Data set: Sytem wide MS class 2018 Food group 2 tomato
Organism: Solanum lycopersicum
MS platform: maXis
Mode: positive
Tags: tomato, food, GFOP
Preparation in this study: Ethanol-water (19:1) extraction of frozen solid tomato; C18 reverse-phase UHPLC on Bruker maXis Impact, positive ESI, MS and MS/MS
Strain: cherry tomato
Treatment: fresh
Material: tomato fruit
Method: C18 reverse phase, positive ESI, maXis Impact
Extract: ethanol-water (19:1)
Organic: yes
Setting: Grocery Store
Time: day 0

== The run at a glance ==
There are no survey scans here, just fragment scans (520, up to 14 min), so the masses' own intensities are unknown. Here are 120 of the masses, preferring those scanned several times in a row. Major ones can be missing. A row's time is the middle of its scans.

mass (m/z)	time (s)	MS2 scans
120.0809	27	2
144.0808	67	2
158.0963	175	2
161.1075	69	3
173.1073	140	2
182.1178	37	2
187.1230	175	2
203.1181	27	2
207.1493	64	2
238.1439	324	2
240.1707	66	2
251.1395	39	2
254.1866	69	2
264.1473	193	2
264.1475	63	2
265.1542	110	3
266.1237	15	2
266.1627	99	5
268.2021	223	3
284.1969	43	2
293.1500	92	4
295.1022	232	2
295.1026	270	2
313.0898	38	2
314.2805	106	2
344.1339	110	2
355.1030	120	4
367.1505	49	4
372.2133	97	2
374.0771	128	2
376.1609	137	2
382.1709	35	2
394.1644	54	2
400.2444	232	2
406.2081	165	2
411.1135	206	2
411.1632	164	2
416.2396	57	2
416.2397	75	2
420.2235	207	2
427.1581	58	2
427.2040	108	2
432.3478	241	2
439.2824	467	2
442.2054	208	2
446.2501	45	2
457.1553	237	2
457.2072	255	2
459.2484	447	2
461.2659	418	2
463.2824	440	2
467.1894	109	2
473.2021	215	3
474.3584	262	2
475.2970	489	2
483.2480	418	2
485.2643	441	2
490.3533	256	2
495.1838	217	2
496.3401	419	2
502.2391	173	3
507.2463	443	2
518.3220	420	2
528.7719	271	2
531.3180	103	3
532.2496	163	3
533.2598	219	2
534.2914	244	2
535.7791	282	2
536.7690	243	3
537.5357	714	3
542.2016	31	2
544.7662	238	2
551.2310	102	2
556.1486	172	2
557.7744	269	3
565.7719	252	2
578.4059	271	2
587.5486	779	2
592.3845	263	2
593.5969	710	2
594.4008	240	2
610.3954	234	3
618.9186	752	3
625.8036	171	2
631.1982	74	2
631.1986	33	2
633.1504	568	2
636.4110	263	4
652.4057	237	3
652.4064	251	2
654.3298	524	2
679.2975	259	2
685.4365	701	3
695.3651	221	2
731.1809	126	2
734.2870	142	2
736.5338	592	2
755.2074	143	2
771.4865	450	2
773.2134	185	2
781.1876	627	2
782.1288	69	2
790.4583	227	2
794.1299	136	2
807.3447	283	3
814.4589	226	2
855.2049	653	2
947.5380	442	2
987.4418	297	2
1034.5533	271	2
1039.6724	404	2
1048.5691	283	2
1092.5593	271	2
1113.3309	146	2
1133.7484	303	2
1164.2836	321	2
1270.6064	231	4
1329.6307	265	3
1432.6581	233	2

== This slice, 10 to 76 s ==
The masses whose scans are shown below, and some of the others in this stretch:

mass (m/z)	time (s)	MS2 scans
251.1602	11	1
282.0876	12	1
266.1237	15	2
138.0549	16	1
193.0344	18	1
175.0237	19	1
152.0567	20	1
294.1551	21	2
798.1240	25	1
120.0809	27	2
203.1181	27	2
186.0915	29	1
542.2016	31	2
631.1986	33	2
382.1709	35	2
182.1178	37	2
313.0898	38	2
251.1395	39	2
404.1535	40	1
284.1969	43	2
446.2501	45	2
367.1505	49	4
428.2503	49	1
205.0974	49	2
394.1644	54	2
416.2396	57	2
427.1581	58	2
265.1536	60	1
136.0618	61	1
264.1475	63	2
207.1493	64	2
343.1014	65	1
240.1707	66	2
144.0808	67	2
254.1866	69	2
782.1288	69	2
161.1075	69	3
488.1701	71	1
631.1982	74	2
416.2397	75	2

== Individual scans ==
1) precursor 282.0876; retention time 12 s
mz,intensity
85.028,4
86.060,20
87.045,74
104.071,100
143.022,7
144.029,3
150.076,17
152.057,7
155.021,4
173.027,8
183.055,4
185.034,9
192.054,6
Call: Formula only (level 4): ion C15H12N3O3+; adduct uncertain.
Fragment ions: 85.028 = C4H5O2+

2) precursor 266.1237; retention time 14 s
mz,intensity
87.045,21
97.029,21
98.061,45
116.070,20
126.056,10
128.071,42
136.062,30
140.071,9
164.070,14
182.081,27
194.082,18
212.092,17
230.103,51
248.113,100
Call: The ion is C10H20NO7+. Confidence 1.00. Class: Carboxylic acids and derivatives.
Fragment ions: 87.045 = C4H7O2+; 97.029 = C5H5O2+; 98.061 = C5H8NO+; 116.070 = C5H10NO2+; 126.056 = C6H8NO2+; 128.071 = C6H10NO2+; 140.071 = C7H10NO2+; 164.070 = C9H10NO2+; 182.081 = C9H12NO3+; 194.082 = C10H12NO3+; 212.092 = C10H14NO4+; 230.103 = C10H16NO5+; 248.113 = C10H18NO6+

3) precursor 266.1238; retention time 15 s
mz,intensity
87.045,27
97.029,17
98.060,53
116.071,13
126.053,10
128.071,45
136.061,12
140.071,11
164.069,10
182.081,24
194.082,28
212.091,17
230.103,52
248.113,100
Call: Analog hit: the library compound | O=CC(NCC(O)C(O)CO)C(O)C(O)C(O)CO | [M+H]+ | delta -18.0106 | -H2O. That gives C10H20NO7+. The link is tentative.
Fragment ions: 87.045 = C4H7O2+; 97.029 = C5H5O2+; 98.060 = C5H8NO+; 116.071 = C5H10NO2+; 128.071 = C6H10NO2+; 140.071 = C7H10NO2+; 182.081 = C9H12NO3+; 194.082 = C10H12NO3+; 212.091 = C10H14NO4+; 230.103 = C10H16NO5+; 248.113 = C10H18NO6+

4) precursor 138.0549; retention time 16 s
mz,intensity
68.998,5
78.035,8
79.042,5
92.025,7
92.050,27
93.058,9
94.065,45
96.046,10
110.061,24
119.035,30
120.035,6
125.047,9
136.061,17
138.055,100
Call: The ion is C7H8NO2+. Confidence 1.00. Class: Pyridines and derivatives.
Fragment ions: 68.998 = C3HO2+; 79.042 = C5H5N+•; 92.025 = C6H4O+•; 92.050 = C6H6N+; 93.058 = C6H7N+•; 94.065 = C6H8N+; 110.061 = C6H8NO+; 125.047 = C6H7NO2+•; 138.055 = precursor

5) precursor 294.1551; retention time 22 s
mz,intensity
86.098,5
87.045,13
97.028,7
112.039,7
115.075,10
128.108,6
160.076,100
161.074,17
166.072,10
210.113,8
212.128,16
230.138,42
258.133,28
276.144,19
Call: Ion C12H24NO7+, likely [M+H]+ of C12H23NO7; structure open. Confidence 0.97. Class: Carboxylic acids and derivatives.
Fragment ions: 87.045 = C4H7O2+; 97.028 = C5H5O2+; 112.039 = C5H6NO2+; 115.075 = C6H11O2+; 128.108 = C7H14NO+; 160.076 = C10H10NO+; 166.072 = C5H12NO5+; 210.113 = C11H16NO3+; 212.128 = C11H18NO3+; 230.138 = C11H20NO4+; 258.133 = C12H20NO5+; 276.144 = C12H22NO6+

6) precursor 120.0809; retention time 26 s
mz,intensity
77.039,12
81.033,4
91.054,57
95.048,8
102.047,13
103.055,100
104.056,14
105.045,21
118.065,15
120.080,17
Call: The ion is C8H10N+. Confidence 1.00.
Fragment ions: 77.039 = C6H5+; 91.054 = C7H7+; 102.047 = C8H6+•; 103.055 = C8H7+; 120.080 = precursor

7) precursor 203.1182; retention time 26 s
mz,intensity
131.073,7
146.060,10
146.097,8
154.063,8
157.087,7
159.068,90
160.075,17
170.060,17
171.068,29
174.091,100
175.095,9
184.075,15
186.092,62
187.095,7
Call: Level 3: related to the [M+H]+ ion of Tetrahydroharmine, COc1ccc2c3c([nH]c2c1)C(C)NCC3, with -CH2 (-14.0157 Da). Formula C12H14N2O, [M+H]+. Most simply one CH2 fewer (demethylated form or lower homolog), position undetermined. The link is tentative.
Fragment ions: 146.060 = C9H8NO+; 159.068 = C10H9NO+•; 171.068 = C11H9NO+•; 174.091 = C11H12NO+; 186.092 = C12H12NO+

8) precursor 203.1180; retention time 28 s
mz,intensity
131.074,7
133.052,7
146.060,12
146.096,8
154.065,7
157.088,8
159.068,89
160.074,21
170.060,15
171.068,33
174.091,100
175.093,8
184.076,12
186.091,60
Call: Ion C12H15N2O+, likely [M+H]+ of C12H14N2O; structure open. Confidence 0.99.
Candidates for C12H14N2O [M+H]+, with the chance of each: 1-methyl-2,3,4,9-tetrahydro-1H-pyrido[3,4-b]indol-6-ol, CC1NCCc2c1[nH]c1ccc(O)cc21 (0.24); Tetrahydroharmol, CC1NCCc2c1[nH]c1cc(O)ccc21 (0.13); 1,2,3,4,5,6-hexahydroazepino[4,5-b]indol-10-ol, Oc1cccc2[nH]c3c(c12)CCNCC3 (0.03); none of these (0.60)
Fragment ions: 146.060 = C9H8NO+; 146.096 = C10H12N+; 154.065 = C11H8N+; 159.068 = C10H9NO+•; 171.068 = C11H9NO+•; 174.091 = C11H12NO+; 186.091 = C12H12NO+

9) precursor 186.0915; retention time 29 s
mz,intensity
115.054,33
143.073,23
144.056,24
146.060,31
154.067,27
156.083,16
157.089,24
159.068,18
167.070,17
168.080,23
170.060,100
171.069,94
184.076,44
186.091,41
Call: Elutes with scan 7, and together they fit one molecule, C12H14N2O, as [M+H]+ there and [M+H-NH3]+ here. The ion is then C12H12NO+.
Fragment ions: 115.054 = C9H7+; 143.073 = C10H9N+•; 144.056 = C10H8O+•; 146.060 = C9H8NO+; 157.089 = C11H11N+•; 159.068 = C10H9NO+•; 168.080 = C12H10N+; 170.060 = C11H8NO+; 171.069 = C11H9NO+•; 186.091 = precursor

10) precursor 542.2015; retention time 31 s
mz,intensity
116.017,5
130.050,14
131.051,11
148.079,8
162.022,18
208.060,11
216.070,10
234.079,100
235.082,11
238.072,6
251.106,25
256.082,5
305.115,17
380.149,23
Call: Ion C20H36N3O12S+, likely [M+H]+ of C20H35N3O12S; structure open. Confidence 0.94. Class: Carboxylic acids and derivatives.
Fragment ions: 116.017 = C4H6NOS+; 130.050 = C5H8NO3+; 148.079 = C6H14NOS+; 162.022 = C5H8NO3S+; 208.060 = C10H10NO4+; 234.079 = C9H16NO4S+; 256.082 = C11H14NO6+; 380.149 = C14H26N3O7S+

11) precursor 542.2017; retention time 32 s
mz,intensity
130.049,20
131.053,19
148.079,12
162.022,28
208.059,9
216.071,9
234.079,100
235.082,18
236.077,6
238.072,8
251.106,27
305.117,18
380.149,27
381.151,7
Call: Ion C20H36N3O12S+, likely [M+H]+ of C20H35N3O12S; structure open. Confidence 0.94. Class: Carboxylic acids and derivatives.
Fragment ions: 130.049 = C5H8NO3+; 131.053 = C6H11OS+; 148.079 = C6H14NOS+; 162.022 = C5H8NO3S+; 216.071 = C5H14NO8+; 234.079 = C9H16NO4S+; 236.077 = C8H14NO7+; 238.072 = C11H12NO5+; 251.106 = C9H19N2O4S+; 305.117 = C12H21N2O5S+; 380.149 = C14H26N3O7S+

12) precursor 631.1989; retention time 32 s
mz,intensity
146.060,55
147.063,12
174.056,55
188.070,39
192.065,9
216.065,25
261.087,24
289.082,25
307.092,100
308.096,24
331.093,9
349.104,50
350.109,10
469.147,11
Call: Ion C26H35N2O16+, likely [M+H]+ of C26H34N2O16; structure open. Confidence 0.98.
Candidates for C26H34N2O16 [M+H]+, with the chance of each: O=C(O)CC(NC(=O)CC1C(=O)N(C2OC(CO)C(OC3OC(CO)C(O)C(O)C3O)C(O)C2O)c2ccccc21)C(=O)O (0.10); O=C(O)CC(NC(=O)Cc1cn(C2OC(CO)C(O)C(O)C2OC2OC(CO)C(O)C(O)C2O)c2cccc(O)c12)C(=O)O (in silico) (0.03); none of these (0.87)
Fragment ions: 146.060 = C9H8NO+; 174.056 = C10H8NO2+; 192.065 = C10H10NO3+; 216.065 = C12H10NO3+; 261.087 = C13H13N2O4+; 289.082 = C14H13N2O5+; 307.092 = C14H15N2O6+; 331.093 = C16H15N2O6+; 349.104 = C16H17N2O7+; 469.147 = C20H25N2O11+

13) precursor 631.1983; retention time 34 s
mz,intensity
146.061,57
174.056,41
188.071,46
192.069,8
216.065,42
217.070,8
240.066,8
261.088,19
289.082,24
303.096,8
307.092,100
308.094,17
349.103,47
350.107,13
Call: Ion C26H35N2O16+, likely [M+H]+ of C26H34N2O16; structure open. Confidence 0.98.
Candidates for C26H34N2O16 [M+H]+, with the chance of each: O=C(O)CC(NC(=O)CC1C(=O)N(C2OC(CO)C(OC3OC(CO)C(O)C(O)C3O)C(O)C2O)c2ccccc21)C(=O)O (0.10); O=C(O)CC(NC(=O)Cc1cn(C2OC(CO)C(O)C(O)C2OC2OC(CO)C(O)C(O)C2O)c2cccc(O)c12)C(=O)O (in silico) (0.03); none of these (0.87)
Fragment ions: 146.061 = C9H8NO+; 174.056 = C10H8NO2+; 188.071 = C11H10NO2+; 216.065 = C12H10NO3+; 240.066 = C14H10NO3+; 261.088 = C13H13N2O4+; 289.082 = C14H13N2O5+; 307.092 = C14H15N2O6+; 349.103 = C16H17N2O7+

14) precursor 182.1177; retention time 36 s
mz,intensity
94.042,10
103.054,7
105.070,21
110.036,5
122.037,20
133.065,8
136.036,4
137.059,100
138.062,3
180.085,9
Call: The ion is C10H16NO2+. Confidence 0.99. Class: Phenols.
Fragment ions: 94.042 = C6H6O+•; 103.054 = C8H7+; 105.070 = C8H9+; 122.037 = C7H6O2+•; 133.065 = C9H9O+; 137.059 = C8H9O2+

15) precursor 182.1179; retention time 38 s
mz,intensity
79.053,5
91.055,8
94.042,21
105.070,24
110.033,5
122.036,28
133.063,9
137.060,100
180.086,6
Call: The ion is C10H16NO2+. Confidence 0.99. Class: Phenols.
Fragment ions: 79.053 = C6H7+; 91.055 = C7H7+; 94.042 = C6H6O+•; 105.070 = C8H9+; 122.036 = C7H6O2+•; 137.060 = C8H9O2+

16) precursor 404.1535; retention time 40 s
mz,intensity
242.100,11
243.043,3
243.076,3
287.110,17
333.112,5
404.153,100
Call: Ion C15H27NNaO10+, likely [M+Na]+ of C15H27NO10; structure open. Confidence 0.92.
Candidates for C15H27NO10 [M+Na]+, with the chance of each: CC(C)(COC1OC(CO)C(O)C(O)C1O)C(O)C(=O)NCCC(=O)O (0.19); none of these (0.81)
Fragment ions: 242.100 = C9H17NNaO5+; 287.110 = C11H20NaO7+; 404.153 = precursor

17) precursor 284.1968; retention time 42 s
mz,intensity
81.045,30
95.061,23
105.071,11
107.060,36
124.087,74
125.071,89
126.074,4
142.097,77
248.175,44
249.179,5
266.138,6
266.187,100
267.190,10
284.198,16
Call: The ion is C14H26N3O3+. Confidence 1.00.
Fragment ions: 81.045 = C4H5N2+; 95.061 = C5H7N2+; 105.071 = C8H9+; 107.060 = C6H7N2+; 124.087 = C6H10N3+; 125.071 = C6H9N2O+; 142.097 = C6H12N3O+; 248.175 = C14H22N3O+; 266.187 = C14H24N3O2+; 284.198 = precursor

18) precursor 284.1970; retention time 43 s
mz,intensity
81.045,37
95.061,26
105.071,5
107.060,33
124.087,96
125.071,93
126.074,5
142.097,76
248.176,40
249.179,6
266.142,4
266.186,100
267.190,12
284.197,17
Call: The ion is C14H26N3O3+. Confidence 1.00.
Fragment ions: 81.045 = C4H5N2+; 95.061 = C5H7N2+; 105.071 = C8H9+; 107.060 = C6H7N2+; 124.087 = C6H10N3+; 125.071 = C6H9N2O+; 142.097 = C6H12N3O+; 248.176 = C14H22N3O+; 266.186 = C14H24N3O2+; 284.197 = precursor

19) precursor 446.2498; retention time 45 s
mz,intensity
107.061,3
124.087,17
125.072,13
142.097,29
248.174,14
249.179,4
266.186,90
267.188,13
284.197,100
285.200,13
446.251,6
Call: Ion C20H36N3O8+, likely [M+H]+ of C20H35N3O8; structure open. Confidence 0.80.
Fragment ions: 124.087 = C6H10N3+; 125.072 = C6H9N2O+; 266.186 = C14H24N3O2+; 284.197 = C14H26N3O3+; 446.251 = precursor

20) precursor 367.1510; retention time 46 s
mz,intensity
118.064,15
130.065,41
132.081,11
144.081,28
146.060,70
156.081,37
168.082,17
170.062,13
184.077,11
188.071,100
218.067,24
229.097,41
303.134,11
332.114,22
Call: [M+H]+ of C17H22N2O7. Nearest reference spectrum 1-beta-D-Glucopyranosyl-L-tryptophan, NC(Cc1cn(C2OC(CO)C(O)C(O)C2O)c2ccccc12)C(=O)O; the fit is partial, so an isomer is as likely. (Nucleosides, nucleotides, and analogues > Nucleoside and nucleotide analogues).
Fragment ions: 130.065 = C9H8N+; 132.081 = C9H10N+; 144.081 = C10H10N+; 146.060 = C9H8NO+; 156.081 = C11H10N+; 184.077 = C12H10NO+; 188.071 = C11H10NO2+; 229.097 = C13H13N2O2+; 303.134 = C16H19N2O4+; 332.114 = C17H18NO6+

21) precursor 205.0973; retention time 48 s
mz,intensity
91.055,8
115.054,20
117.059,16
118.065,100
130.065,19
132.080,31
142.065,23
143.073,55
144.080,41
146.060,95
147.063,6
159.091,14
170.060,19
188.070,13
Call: [M+H]+ of Tryptophan (C11H12N2O2); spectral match. NC(Cc1c[nH]c2ccccc12)C(=O)O. Class: Organoheterocyclic compounds / Indoles and derivatives.
Fragment ions: 91.055 = C7H7+; 115.054 = C9H7+; 118.065 = C8H8N+ (*c1c[nH]c2ccccc12); 130.065 = C9H8N+ indolylmethyl (quinolinium); 132.080 = C9H10N+ (*Cc1c[nH]c2ccccc12); 142.065 = C10H8N+; 143.073 = C10H9N+•; 144.080 = C10H10N+; 146.060 = C9H8NO+; 159.091 = C10H11N2+ tryptophan immonium; 170.060 = C11H8NO+; 188.070 = C11H10NO2+

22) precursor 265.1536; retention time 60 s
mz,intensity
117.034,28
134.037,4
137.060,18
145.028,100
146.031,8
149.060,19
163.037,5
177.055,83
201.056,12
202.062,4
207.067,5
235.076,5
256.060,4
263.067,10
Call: [M+H]+ of C14H20N2O3; best candidate, uncertain: Feruloylputrescine, COc1cc(C=CC(=O)NCCCCN)ccc1O. Confidence 0.58. Class: Cinnamic acids and derivatives.
Candidates for C14H20N2O3 [M+H]+, with the chance of each: Feruloylputrescine, COc1cc(C=CC(=O)NCCCCN)ccc1O (0.58); none of these (0.42)
Fragment ions: 117.034 = C8H5O+; 137.060 = C8H9O2+; 145.028 = C9H5O2+; 149.060 = C9H9O2+; 177.055 = C10H9O3+

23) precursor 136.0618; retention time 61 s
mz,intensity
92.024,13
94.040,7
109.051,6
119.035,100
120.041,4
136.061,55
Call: The ion is C5H6N5+. Confidence 0.98. Class: Imidazopyrimidines. A better scan would help confirm this.
Fragment ions: 92.024 = C4H2N3+; 94.040 = C4H4N3+; 109.051 = C4H5N4+; 119.035 = C5H3N4+; 136.061 = precursor

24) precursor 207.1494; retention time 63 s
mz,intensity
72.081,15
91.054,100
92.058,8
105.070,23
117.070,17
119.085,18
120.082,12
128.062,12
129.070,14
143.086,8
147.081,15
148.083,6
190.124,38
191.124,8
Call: Ion C12H19N2O+, likely [M+H]+ of C12H18N2O; structure open. Confidence 0.96. Class: Benzene and substituted derivatives.
Candidates for C12H18N2O [M+H]+, with the chance of each: N-(4-aminobutyl)-2-phenylacetamide, NCCCCNC(=O)Cc1ccccc1 (in silico) (0.05); N-(2-aminoethyl)-4-phenylbutanamide, NCCNC(=O)CCCc1ccccc1 (0.05); none of these (0.90)
Fragment ions: 72.081 = C4H10N+; 91.054 = C7H7+; 105.070 = C8H9+; 117.070 = C9H9+; 119.085 = C9H11+; 128.062 = C10H8+•; 129.070 = C10H9+; 143.086 = C11H11+; 147.081 = C10H11O+; 190.124 = C12H16NO+

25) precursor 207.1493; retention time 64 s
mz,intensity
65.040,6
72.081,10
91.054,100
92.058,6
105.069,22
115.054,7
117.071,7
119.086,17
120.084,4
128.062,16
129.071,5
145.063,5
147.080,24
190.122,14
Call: Ion C12H19N2O+, likely [M+H]+ of C12H18N2O; structure open. Confidence 0.97. Class: Benzene and substituted derivatives.
Candidates for C12H18N2O [M+H]+, with the chance of each: N-(4-aminobutyl)-2-phenylacetamide, NCCCCNC(=O)Cc1ccccc1 (in silico) (0.05); N-(2-aminoethyl)-4-phenylbutanamide, NCCNC(=O)CCCc1ccccc1 (0.05); none of these (0.90)
Fragment ions: 72.081 = C4H10N+; 91.054 = C7H7+; 105.069 = C8H9+; 115.054 = C9H7+; 119.086 = C9H11+; 128.062 = C10H8+•; 147.080 = C10H11O+; 190.122 = C12H16NO+

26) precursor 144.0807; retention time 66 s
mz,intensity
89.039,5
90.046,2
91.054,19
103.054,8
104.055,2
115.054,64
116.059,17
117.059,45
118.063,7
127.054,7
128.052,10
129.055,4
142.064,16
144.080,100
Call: The ion is C10H10N+. Confidence 1.00. Class: Indoles and derivatives.
Fragment ions: 89.039 = C7H5+; 91.054 = C7H7+; 103.054 = C8H7+; 115.054 = C9H7+; 127.054 = C10H7+; 144.080 = precursor

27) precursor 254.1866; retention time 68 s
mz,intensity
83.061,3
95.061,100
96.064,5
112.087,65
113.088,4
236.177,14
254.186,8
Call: Ion C13H24N3O2+, likely [M+H]+ of C13H23N3O2; structure open. Confidence 0.99. Class: Fatty Acyls.
Candidates for C13H23N3O2 [M+H]+, with the chance of each: CCCCCC(O)CC(=O)NCCc1cnc[nH]1 (in silico) (0.13); none of these (0.87)
Fragment ions: 95.061 = C5H7N2+; 112.087 = C5H10N3+; 236.177 = C13H22N3O+; 254.186 = precursor

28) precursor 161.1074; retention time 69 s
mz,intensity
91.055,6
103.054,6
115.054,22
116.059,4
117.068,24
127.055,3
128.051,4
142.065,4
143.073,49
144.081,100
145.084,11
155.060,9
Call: [M+H]+ of C10H12N2, probably Tryptamine, NCCc1c[nH]c2ccccc12. Confidence 0.83. Class: Indoles and derivatives.
Candidates for C10H12N2 [M+H]+, with the chance of each: Tryptamine, NCCc1c[nH]c2ccccc12 (0.83); none of these (0.17)
Fragment ions: 91.055 = C7H7+; 103.054 = C8H7+; 115.054 = C9H7+; 143.073 = C10H9N+•; 144.081 = C10H10N+

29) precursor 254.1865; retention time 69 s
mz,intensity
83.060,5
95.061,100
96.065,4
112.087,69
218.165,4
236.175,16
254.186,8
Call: Ion C13H24N3O2+, likely [M+H]+ of C13H23N3O2; structure open. Confidence 0.99. Class: Fatty Acyls.
Candidates for C13H23N3O2 [M+H]+, with the chance of each: CCCCCC(O)CC(=O)NCCc1cnc[nH]1 (in silico) (0.13); none of these (0.87)
Fragment ions: 83.060 = C4H7N2+; 95.061 = C5H7N2+; 112.087 = C5H10N3+; 254.186 = precursor

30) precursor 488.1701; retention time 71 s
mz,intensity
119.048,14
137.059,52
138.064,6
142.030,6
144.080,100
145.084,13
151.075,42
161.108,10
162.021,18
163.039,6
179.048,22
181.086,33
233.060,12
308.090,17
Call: Ion C20H30N3O9S+, likely [M+H]+ of C20H29N3O9S; structure open. Confidence 0.92. Class: Carboxylic acids and derivatives. A better scan would help confirm this.
Candidates for C20H29N3O9S [M+H]+, with the chance of each: COc1cc(C(CCO)SCC(NC(=O)CCC(N)C(=O)O)C(=O)NCC(=O)O)ccc1O (in silico) (0.16); COc1cc(CC(CO)SCC(NC(=O)CCC(N)C(=O)O)C(=O)NCC(=O)O)ccc1O (0.05); none of these (0.79)
Fragment ions: 119.048 = C6H5N3+•; 137.059 = C6H7N3O+•; 144.080 = C10H10N+; 151.075 = C9H11O2+; 161.108 = C10H13N2+; 163.039 = C9H7O3+; 181.086 = C10H13O3+; 308.090 = C15H16O7+•

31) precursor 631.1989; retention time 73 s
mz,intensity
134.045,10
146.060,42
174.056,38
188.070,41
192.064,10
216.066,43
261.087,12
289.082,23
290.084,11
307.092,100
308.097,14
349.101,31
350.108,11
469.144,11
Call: Ion C26H35N2O16+, likely [M+H]+ of C26H34N2O16; structure open. Confidence 0.98.
Candidates for C26H34N2O16 [M+H]+, with the chance of each: O=C(O)CC(NC(=O)CC1C(=O)N(C2OC(CO)C(OC3OC(CO)C(O)C(O)C3O)C(O)C2O)c2ccccc21)C(=O)O (0.10); O=C(O)CC(NC(=O)Cc1cn(C2OC(CO)C(O)C(O)C2OC2OC(CO)C(O)C(O)C2O)c2cccc(O)c12)C(=O)O (in silico) (0.03); none of these (0.87)
Fragment ions: 134.045 = C4H8NO4+; 146.060 = C9H8NO+; 174.056 = C10H8NO2+; 188.070 = C11H10NO2+; 216.066 = C12H10NO3+; 261.087 = C13H13N2O4+; 289.082 = C14H13N2O5+; 307.092 = C14H15N2O6+; 349.101 = C13H19NO10+•; 350.108 = C13H20NO10+; 469.144 = C20H25N2O11+

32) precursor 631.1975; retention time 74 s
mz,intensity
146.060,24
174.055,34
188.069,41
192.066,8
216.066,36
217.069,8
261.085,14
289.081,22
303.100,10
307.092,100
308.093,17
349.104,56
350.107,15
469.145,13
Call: Ion C26H35N2O16+, likely [M+H]+ of C26H34N2O16; structure open. Confidence 0.98.
Candidates for C26H34N2O16 [M+H]+, with the chance of each: O=C(O)CC(NC(=O)CC1C(=O)N(C2OC(CO)C(OC3OC(CO)C(O)C(O)C3O)C(O)C2O)c2ccccc21)C(=O)O (0.10); O=C(O)CC(NC(=O)Cc1cn(C2OC(CO)C(O)C(O)C2OC2OC(CO)C(O)C(O)C2O)c2cccc(O)c12)C(=O)O (in silico) (0.03); none of these (0.87)
Fragment ions: 146.060 = C9H8NO+; 174.055 = C10H8NO2+; 192.066 = C10H10NO3+; 216.066 = C12H10NO3+; 261.085 = C10H15NO7+•; 307.092 = C14H15N2O6+; 308.093 = C18H14NO4+; 349.104 = C16H17N2O7+; 469.145 = C20H25N2O11+

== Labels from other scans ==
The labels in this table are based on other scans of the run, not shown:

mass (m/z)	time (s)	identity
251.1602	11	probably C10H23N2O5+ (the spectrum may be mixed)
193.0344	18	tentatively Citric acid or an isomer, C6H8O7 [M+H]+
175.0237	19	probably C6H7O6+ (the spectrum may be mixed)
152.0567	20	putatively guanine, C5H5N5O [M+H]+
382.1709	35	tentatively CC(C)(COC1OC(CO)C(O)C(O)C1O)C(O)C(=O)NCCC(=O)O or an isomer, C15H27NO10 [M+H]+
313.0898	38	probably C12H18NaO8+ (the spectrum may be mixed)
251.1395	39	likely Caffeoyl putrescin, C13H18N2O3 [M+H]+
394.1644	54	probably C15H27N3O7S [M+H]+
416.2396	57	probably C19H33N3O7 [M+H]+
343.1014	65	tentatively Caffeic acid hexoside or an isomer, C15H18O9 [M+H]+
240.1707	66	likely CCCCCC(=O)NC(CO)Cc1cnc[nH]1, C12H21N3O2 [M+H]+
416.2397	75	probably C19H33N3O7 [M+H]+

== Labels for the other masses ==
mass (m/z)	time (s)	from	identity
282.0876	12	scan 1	C15H12N3O3+
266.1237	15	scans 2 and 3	C10H20NO7+
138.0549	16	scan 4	C7H8NO2+
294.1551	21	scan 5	probably C12H23NO7 [M+H]+
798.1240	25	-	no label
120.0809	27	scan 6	C8H10N+
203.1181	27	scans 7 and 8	probably C12H14N2O [M+H]+
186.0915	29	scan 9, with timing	probably [M+H-NH3]+ of the molecule that gives 203.1181 (C12H14N2O)
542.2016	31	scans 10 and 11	probably C20H35N3O12S [M+H]+
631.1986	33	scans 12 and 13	probably C26H34N2O16 [M+H]+
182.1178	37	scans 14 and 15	C10H16NO2+
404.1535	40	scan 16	probably C15H27NO10 [M+Na]+
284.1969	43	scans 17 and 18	C14H26N3O3+
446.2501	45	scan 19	probably C20H35N3O8 [M+H]+
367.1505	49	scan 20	tentatively 1-beta-D-Glucopyranosyl-L-tryptophan or an isomer, C17H22N2O7 [M+H]+
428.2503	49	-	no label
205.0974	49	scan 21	putatively Tryptophan, C11H12N2O2 [M+H]+
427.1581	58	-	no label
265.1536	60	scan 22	tentatively Feruloylputrescine, C14H20N2O3 [M+H]+
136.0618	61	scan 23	probably C5H6N5+
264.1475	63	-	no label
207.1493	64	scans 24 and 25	probably C12H18N2O [M+H]+
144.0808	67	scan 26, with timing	probably [M+H-NH3]+ of the molecule that gives 161.1075 (likely Tryptamine)
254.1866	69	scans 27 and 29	probably C13H23N3O2 [M+H]+
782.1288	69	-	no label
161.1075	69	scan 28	likely Tryptamine, C10H12N2 [M+H]+
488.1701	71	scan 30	probably C20H29N3O9S [M+H]+
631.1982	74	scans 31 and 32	probably C26H34N2O16 [M+H]+

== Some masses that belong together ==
- At 27 s, 2 masses probably come from one molecule, C12H14N2O: 203.1181 [M+H]+ and 186.0915 [M+H-NH3]+.
- At 69 s, 2 masses probably come from one molecule, likely Tryptamine (C10H12N2): 161.1075 [M+H]+ and 144.0808 [M+H-NH3]+.